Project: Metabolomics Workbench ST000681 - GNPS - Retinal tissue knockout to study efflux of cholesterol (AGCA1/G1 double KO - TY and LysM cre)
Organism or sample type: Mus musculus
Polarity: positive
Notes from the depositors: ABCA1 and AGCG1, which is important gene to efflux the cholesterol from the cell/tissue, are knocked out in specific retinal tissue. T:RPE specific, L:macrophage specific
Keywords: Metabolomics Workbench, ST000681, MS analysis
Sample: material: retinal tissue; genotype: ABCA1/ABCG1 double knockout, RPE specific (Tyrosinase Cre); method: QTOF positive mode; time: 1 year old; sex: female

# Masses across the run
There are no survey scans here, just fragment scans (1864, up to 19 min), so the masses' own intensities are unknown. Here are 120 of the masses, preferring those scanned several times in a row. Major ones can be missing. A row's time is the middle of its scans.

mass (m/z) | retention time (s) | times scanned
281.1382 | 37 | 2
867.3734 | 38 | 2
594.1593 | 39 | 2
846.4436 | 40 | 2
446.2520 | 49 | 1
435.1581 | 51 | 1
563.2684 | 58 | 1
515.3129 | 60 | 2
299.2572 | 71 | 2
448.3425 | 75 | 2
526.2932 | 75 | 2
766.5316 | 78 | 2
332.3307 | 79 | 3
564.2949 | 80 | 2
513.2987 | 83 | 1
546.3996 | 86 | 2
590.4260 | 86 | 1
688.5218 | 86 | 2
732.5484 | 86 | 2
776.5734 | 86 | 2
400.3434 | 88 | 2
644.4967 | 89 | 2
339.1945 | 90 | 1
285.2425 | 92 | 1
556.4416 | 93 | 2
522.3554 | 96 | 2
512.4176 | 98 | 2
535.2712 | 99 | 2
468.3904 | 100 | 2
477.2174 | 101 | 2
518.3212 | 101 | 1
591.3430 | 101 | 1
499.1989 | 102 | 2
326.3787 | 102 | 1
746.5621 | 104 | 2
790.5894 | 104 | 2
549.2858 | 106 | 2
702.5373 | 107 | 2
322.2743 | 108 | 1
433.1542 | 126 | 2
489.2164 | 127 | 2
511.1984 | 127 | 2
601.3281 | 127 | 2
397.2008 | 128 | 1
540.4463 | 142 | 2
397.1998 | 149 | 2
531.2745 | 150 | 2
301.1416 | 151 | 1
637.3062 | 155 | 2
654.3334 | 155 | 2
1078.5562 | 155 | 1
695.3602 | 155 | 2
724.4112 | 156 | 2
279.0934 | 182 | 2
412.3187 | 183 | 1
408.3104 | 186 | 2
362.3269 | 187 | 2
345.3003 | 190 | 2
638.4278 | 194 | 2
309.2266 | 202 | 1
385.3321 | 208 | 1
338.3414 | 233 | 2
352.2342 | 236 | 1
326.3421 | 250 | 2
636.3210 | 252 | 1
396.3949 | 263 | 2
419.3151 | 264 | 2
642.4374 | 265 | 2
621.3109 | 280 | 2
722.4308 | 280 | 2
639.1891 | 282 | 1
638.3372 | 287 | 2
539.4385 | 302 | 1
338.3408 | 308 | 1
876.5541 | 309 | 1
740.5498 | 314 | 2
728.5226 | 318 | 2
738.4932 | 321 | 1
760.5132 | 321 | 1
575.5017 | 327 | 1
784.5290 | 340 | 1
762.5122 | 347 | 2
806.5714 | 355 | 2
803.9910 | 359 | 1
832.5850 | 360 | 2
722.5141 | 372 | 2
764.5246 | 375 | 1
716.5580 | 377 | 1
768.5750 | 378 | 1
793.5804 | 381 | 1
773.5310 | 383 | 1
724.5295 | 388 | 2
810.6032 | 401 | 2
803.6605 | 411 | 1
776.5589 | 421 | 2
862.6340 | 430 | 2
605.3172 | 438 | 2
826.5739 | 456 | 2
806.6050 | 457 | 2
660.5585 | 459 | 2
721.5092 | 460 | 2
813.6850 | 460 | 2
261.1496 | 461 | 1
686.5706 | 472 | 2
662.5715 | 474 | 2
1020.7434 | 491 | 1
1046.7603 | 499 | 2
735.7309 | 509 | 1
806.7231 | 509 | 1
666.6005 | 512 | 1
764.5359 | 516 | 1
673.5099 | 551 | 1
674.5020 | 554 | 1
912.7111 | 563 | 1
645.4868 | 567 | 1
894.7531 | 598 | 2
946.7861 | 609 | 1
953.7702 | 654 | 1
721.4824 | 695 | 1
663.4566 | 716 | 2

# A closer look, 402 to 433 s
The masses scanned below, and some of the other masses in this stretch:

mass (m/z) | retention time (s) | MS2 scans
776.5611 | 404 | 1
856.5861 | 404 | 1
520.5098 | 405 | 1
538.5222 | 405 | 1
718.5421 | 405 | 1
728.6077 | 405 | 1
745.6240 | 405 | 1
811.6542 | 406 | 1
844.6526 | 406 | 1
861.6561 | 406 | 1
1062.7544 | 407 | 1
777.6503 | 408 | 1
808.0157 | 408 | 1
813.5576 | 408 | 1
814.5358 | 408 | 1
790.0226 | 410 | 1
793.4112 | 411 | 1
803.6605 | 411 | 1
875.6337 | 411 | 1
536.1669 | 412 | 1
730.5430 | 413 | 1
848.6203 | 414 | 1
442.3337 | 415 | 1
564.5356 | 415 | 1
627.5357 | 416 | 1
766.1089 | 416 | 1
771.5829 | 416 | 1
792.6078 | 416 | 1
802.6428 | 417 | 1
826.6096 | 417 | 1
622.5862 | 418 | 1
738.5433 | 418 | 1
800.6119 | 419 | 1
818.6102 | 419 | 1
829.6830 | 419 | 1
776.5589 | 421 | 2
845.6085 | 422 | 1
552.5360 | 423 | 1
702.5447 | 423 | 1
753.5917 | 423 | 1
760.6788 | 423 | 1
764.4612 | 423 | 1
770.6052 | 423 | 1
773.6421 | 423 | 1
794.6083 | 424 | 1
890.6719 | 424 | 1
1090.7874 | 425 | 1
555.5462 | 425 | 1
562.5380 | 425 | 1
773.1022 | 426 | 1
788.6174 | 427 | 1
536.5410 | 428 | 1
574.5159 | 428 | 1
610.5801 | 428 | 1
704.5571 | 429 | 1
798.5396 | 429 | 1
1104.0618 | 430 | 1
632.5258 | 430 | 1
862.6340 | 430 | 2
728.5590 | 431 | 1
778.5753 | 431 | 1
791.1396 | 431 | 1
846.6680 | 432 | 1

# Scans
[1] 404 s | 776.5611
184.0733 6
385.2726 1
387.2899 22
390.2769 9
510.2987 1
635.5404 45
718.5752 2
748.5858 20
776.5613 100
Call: Ion formula C45H79NO7P+; adduct and structure open. (p = 0.99). Likely class: Glycerophospholipids.
Annotated peaks:
m/z 184.0733 C5H15NO4P+
m/z 387.2899 C25H39O3+
m/z 635.5404 C43H71O3+
m/z 776.5613 C45H79NO7P+ (precursor)

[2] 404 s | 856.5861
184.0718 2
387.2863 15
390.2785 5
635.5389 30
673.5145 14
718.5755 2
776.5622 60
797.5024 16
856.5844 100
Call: Ion C48H84NNaO8P+, likely [M+Na]+ of C48H84NO8P; structure open. (p = 0.84). Likely class: Glycerophospholipids. This scan alone may not settle the call.
Annotated peaks:
m/z 387.2863 C23H40NaO3+
m/z 776.5622 C45H79NO7P+ loss of C3H5NaO
m/z 856.5844 C48H84NNaO8P+ (precursor)

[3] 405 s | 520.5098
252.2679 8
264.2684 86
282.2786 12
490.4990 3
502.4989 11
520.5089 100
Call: Ion formula C34H66NO2+; adduct and structure open. (p = 1.00). Likely class: Sphingolipids.
Annotated peaks:
m/z 252.2679 C17H34N+
m/z 264.2684 C18H34N+
m/z 282.2786 C18H36NO+
m/z 502.4989 C34H64NO+ loss of H2O
m/z 520.5089 C34H66NO2+ (precursor)

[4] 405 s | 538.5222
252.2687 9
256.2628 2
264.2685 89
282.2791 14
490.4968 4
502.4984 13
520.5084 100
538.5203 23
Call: ceramide; Cer 18:1;O2/16:0; C34H67NO3; [M+H]+.
Annotated peaks:
m/z 252.2687 C17H34N+
m/z 264.2685 C18H34N+
m/z 282.2791 C18H36NO+
m/z 490.4968 C33H64NO+ loss of CH4O2
m/z 502.4984 C34H64NO+ loss of 2 H2O
m/z 520.5084 C34H66NO2+ loss of H2O
m/z 538.5203 C34H68NO3+ (precursor)

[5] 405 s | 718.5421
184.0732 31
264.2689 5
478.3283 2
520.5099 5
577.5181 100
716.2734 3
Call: Ion formula C39H77NO8P+; adduct and structure open. (p = 1.00). Likely class: Glycerophospholipids.
Annotated peaks:
m/z 184.0732 C5H15NO4P+
m/z 264.2689 C18H34N+
m/z 520.5099 C34H66NO2+
m/z 577.5181 C37H69O4+

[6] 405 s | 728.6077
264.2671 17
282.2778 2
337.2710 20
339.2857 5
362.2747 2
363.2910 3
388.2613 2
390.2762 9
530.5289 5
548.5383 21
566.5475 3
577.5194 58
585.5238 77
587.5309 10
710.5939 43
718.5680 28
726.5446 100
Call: Tentative composition C42H82NO8+. This scan alone may not settle the call. (p = 0.85).
Annotated peaks:
m/z 264.2671 C18H34N+
m/z 530.5289 C36H68NO+
m/z 548.5383 C36H70NO2+
m/z 577.5194 C37H69O4+
m/z 585.5238 C39H69O3+
m/z 710.5939 C42H80NO7+ loss of H2O

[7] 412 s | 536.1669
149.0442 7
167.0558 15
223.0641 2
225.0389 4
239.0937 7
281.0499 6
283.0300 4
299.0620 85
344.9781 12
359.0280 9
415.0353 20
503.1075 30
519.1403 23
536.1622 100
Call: Reads as siloxane background ion. (p = 0.95)

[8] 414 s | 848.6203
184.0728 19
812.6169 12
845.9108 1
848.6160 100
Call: Tentative composition C49H87NO8P+.
Annotated peaks:
m/z 184.0728 C5H15NO4P+
m/z 848.6160 C49H87NO8P+ (precursor)

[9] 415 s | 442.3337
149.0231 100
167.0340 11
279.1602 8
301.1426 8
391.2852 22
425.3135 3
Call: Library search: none. Candidate ion formulas, none certain: C28H44NO3+ 0.23.

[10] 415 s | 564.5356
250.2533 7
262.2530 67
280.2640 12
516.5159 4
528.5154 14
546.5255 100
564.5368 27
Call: Tentatively the lipid Cer 36:2;O2 (C36H69NO3, [M+H]+). (p = 0.58).
Annotated peaks:
m/z 250.2533 C17H32N+
m/z 262.2530 C18H32N+
m/z 280.2640 C18H34NO+
m/z 528.5154 C36H66NO+ loss of 2 H2O
m/z 546.5255 C36H68NO2+ loss of H2O
m/z 564.5368 C36H70NO3+ (precursor)

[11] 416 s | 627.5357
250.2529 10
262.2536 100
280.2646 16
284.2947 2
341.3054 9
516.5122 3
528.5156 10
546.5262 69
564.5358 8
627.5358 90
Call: Tentative composition C41H71O4+. The call may need more than this one scan. Some main peaks are unassigned, so the spectrum may be mixed.

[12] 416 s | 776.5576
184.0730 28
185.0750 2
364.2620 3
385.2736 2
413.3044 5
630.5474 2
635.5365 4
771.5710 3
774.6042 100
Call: Tentative composition C45H79NO7P+. This scan alone may not settle the call. Some main peaks are unassigned, so the spectrum may be mixed.

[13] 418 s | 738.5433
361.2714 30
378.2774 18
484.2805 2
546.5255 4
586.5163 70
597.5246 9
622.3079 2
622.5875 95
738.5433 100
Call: Ion formula C42H77NO7P+; adduct and structure open.

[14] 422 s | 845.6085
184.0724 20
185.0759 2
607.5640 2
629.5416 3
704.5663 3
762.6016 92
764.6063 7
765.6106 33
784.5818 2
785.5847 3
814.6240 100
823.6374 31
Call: Tentative composition C50H86O8P+. This ion alone may not settle the call.

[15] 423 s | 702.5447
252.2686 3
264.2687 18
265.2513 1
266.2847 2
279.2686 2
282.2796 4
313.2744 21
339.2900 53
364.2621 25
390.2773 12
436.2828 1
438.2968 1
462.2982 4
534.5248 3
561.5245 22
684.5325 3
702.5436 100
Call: Ion formula C39H77NO7P+; adduct and structure open. (p = 1.00). Likely class: Glycerophospholipids.
Annotated peaks:
m/z 252.2686 C17H34N+
m/z 264.2687 C18H34N+
m/z 279.2686 C19H35O+
m/z 282.2796 C18H36NO+
m/z 313.2744 C19H37O3+
m/z 339.2900 C21H39O3+
m/z 390.2773 C20H41NO4P+
m/z 462.2982 C23H45NO6P+
m/z 534.5248 C35H68NO2+
m/z 561.5245 C37H69O3+
m/z 684.5325 C39H75NO6P+ loss of H2O
m/z 702.5436 C39H77NO7P+ (precursor)

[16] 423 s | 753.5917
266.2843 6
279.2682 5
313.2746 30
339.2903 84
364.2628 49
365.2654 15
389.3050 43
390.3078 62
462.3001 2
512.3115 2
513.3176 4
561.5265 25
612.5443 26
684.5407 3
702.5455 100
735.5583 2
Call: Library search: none. Candidate ion formulas, none certain: C43H82N2O6P+ 0.31.

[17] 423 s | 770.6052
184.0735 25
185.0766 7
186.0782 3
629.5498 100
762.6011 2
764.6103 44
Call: Ion C44H85NO7P+, likely [M+H]+ of C44H84NO7P; structure open. (p = 0.88). Likely class: Glycerophospholipids.
Annotated peaks:
m/z 184.0735 C5H15NO4P+
m/z 629.5498 C41H73O4+

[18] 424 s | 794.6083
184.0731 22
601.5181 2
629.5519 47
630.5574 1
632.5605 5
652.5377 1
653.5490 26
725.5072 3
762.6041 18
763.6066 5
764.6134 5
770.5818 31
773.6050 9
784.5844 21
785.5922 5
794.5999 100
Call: Tentative composition C46H85NO7P+. (p = 0.57).
Annotated peaks:
m/z 184.0731 C5H15NO4P+
m/z 629.5519 C41H73O4+
m/z 632.5605 C40H74NO4+
m/z 794.5999 C46H85NO7P+ (precursor)

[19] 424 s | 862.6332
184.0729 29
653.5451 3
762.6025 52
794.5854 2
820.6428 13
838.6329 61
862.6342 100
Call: Tentative composition C50H89NO8P+. (p = 0.88).
Annotated peaks:
m/z 184.0729 C5H15NO4P+
m/z 862.6342 C50H89NO8P+ (precursor)

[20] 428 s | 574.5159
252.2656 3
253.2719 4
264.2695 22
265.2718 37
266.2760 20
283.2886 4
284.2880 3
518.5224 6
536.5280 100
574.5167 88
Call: Ion formula C35H69NNaO3+; adduct and structure open. This scan alone may not settle the call.

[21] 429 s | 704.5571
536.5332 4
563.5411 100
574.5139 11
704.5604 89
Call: Ion formula C39H79NO7P+; adduct and structure open. (p = 0.99). Likely class: Glycerophospholipids.
Annotated peaks:
m/z 563.5411 C37H71O3+
m/z 704.5604 C39H79NO7P+ (precursor)

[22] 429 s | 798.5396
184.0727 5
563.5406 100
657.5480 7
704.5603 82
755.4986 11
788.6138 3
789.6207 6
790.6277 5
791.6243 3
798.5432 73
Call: Tentative composition C45H78NNaO7P+. (p = 0.70). Likely class: Glycerophospholipids. This scan alone may not settle the call.
Annotated peaks:
m/z 563.5406 C37H71O3+
m/z 704.5603 C44H75NNaO4+ loss of CH3O3P
m/z 755.4986 C43H73NaO7P+ loss of C2H5N
m/z 798.5432 C45H78NNaO7P+ (precursor)

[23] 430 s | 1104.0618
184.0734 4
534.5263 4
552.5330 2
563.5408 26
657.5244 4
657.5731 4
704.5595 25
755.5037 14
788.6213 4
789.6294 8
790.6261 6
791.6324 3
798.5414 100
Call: Tentative composition C70H139N2O6+. Some main peaks are unassigned, so the spectrum may be mixed.

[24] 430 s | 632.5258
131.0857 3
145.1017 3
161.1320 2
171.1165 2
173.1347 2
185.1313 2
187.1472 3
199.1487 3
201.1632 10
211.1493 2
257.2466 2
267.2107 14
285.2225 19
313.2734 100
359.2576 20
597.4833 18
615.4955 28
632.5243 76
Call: DG 16:0_20:5, C39H66O5, [M+NH4]+; diacylglycerol by its class-specific fragments.
Annotated peaks:
m/z 201.1632 C15H21+
m/z 267.2107 C20H27+
m/z 285.2225 C20H29O+
m/z 313.2734 C19H37O3+
m/z 359.2576 C23H35O3+
m/z 615.4955 C39H67O5+ loss of NH3
m/z 632.5243 C39H70NO5+ (precursor)

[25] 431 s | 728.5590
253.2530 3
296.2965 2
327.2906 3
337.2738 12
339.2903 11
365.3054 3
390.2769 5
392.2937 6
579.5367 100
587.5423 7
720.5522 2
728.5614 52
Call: [M+H]+ of PE O-36:3, C41H78NO7P. (p = 0.97).
Annotated peaks:
m/z 337.2738 C21H37O3+
m/z 339.2903 C21H39O3+
m/z 587.5423 C39H71O3+
m/z 728.5614 C41H79NO7P+ (precursor)

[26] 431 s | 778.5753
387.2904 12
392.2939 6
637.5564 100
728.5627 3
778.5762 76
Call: Ion formula C45H81NO7P+; adduct and structure open. (p = 0.97). Likely class: Glycerophospholipids.
Annotated peaks:
m/z 387.2904 C25H39O3+
m/z 637.5564 C43H73O3+
m/z 778.5762 C45H81NO7P+ (precursor)

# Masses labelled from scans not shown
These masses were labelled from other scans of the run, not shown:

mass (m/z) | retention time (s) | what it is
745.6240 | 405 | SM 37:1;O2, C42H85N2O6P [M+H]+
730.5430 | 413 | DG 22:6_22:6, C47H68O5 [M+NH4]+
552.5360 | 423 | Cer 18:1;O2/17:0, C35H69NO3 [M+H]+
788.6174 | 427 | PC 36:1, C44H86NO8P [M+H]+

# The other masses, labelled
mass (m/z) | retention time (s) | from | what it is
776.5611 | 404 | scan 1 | C45H79NO7P+
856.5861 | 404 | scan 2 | probably C48H84NO8P [M+Na]+
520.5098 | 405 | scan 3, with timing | probably [M+H-H2O]+ of the molecule that gives 538.5222 (Cer 18:1;O2/16:0)
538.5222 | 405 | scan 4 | Cer 18:1;O2/16:0, C34H67NO3 [M+H]+
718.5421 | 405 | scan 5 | C39H77NO8P+
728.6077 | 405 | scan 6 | tentatively C42H82NO8+
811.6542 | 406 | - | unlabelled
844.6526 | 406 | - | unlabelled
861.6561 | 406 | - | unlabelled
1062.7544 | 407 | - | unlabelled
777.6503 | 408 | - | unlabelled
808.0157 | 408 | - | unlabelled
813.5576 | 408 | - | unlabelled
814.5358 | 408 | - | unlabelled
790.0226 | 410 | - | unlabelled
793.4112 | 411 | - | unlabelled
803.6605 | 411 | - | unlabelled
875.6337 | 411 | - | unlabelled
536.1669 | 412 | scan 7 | probably a siloxane background ion
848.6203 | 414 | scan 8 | tentatively C49H87NO8P+
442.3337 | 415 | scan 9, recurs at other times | unlabelled (perhaps background, or a peak's tail)
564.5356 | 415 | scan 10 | tentatively Cer 36:2;O2, C36H69NO3 [M+H]+
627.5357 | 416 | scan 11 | tentatively C41H71O4+ (the spectrum may be mixed)
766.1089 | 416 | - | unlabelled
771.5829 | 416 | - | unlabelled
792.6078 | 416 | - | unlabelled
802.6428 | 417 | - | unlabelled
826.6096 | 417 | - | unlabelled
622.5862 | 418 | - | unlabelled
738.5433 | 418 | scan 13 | probably C42H77NO7P+
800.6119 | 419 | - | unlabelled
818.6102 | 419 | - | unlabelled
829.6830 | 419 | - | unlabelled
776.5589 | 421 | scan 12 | tentatively C45H79NO7P+ (the spectrum may be mixed)
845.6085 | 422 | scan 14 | tentatively C50H86O8P+
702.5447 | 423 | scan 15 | C39H77NO7P+
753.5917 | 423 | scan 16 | unlabelled
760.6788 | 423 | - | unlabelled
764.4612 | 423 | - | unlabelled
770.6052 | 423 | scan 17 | probably C44H84NO7P [M+H]+
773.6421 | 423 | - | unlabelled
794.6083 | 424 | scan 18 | tentatively C46H85NO7P+
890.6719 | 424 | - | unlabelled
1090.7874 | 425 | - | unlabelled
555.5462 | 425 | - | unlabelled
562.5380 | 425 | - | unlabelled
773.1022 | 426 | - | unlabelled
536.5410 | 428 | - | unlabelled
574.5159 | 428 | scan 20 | probably C35H69NNaO3+
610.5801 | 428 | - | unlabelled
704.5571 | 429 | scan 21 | C39H79NO7P+
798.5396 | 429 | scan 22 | tentatively C45H78NNaO7P+
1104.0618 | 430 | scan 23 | tentatively C70H139N2O6+ (the spectrum may be mixed)
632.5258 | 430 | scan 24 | DG 16:0_20:5, C39H66O5 [M+NH4]+
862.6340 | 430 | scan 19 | tentatively C50H89NO8P+
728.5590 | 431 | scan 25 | PE O-36:3, C41H78NO7P [M+H]+
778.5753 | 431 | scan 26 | C45H81NO7P+
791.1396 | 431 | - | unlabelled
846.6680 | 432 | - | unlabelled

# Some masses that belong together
- At 405 s, 2 masses probably come from one molecule, Cer 18:1;O2/16:0 (C34H67NO3): 538.5222 [M+H]+ and 520.5098 [M+H-H2O]+.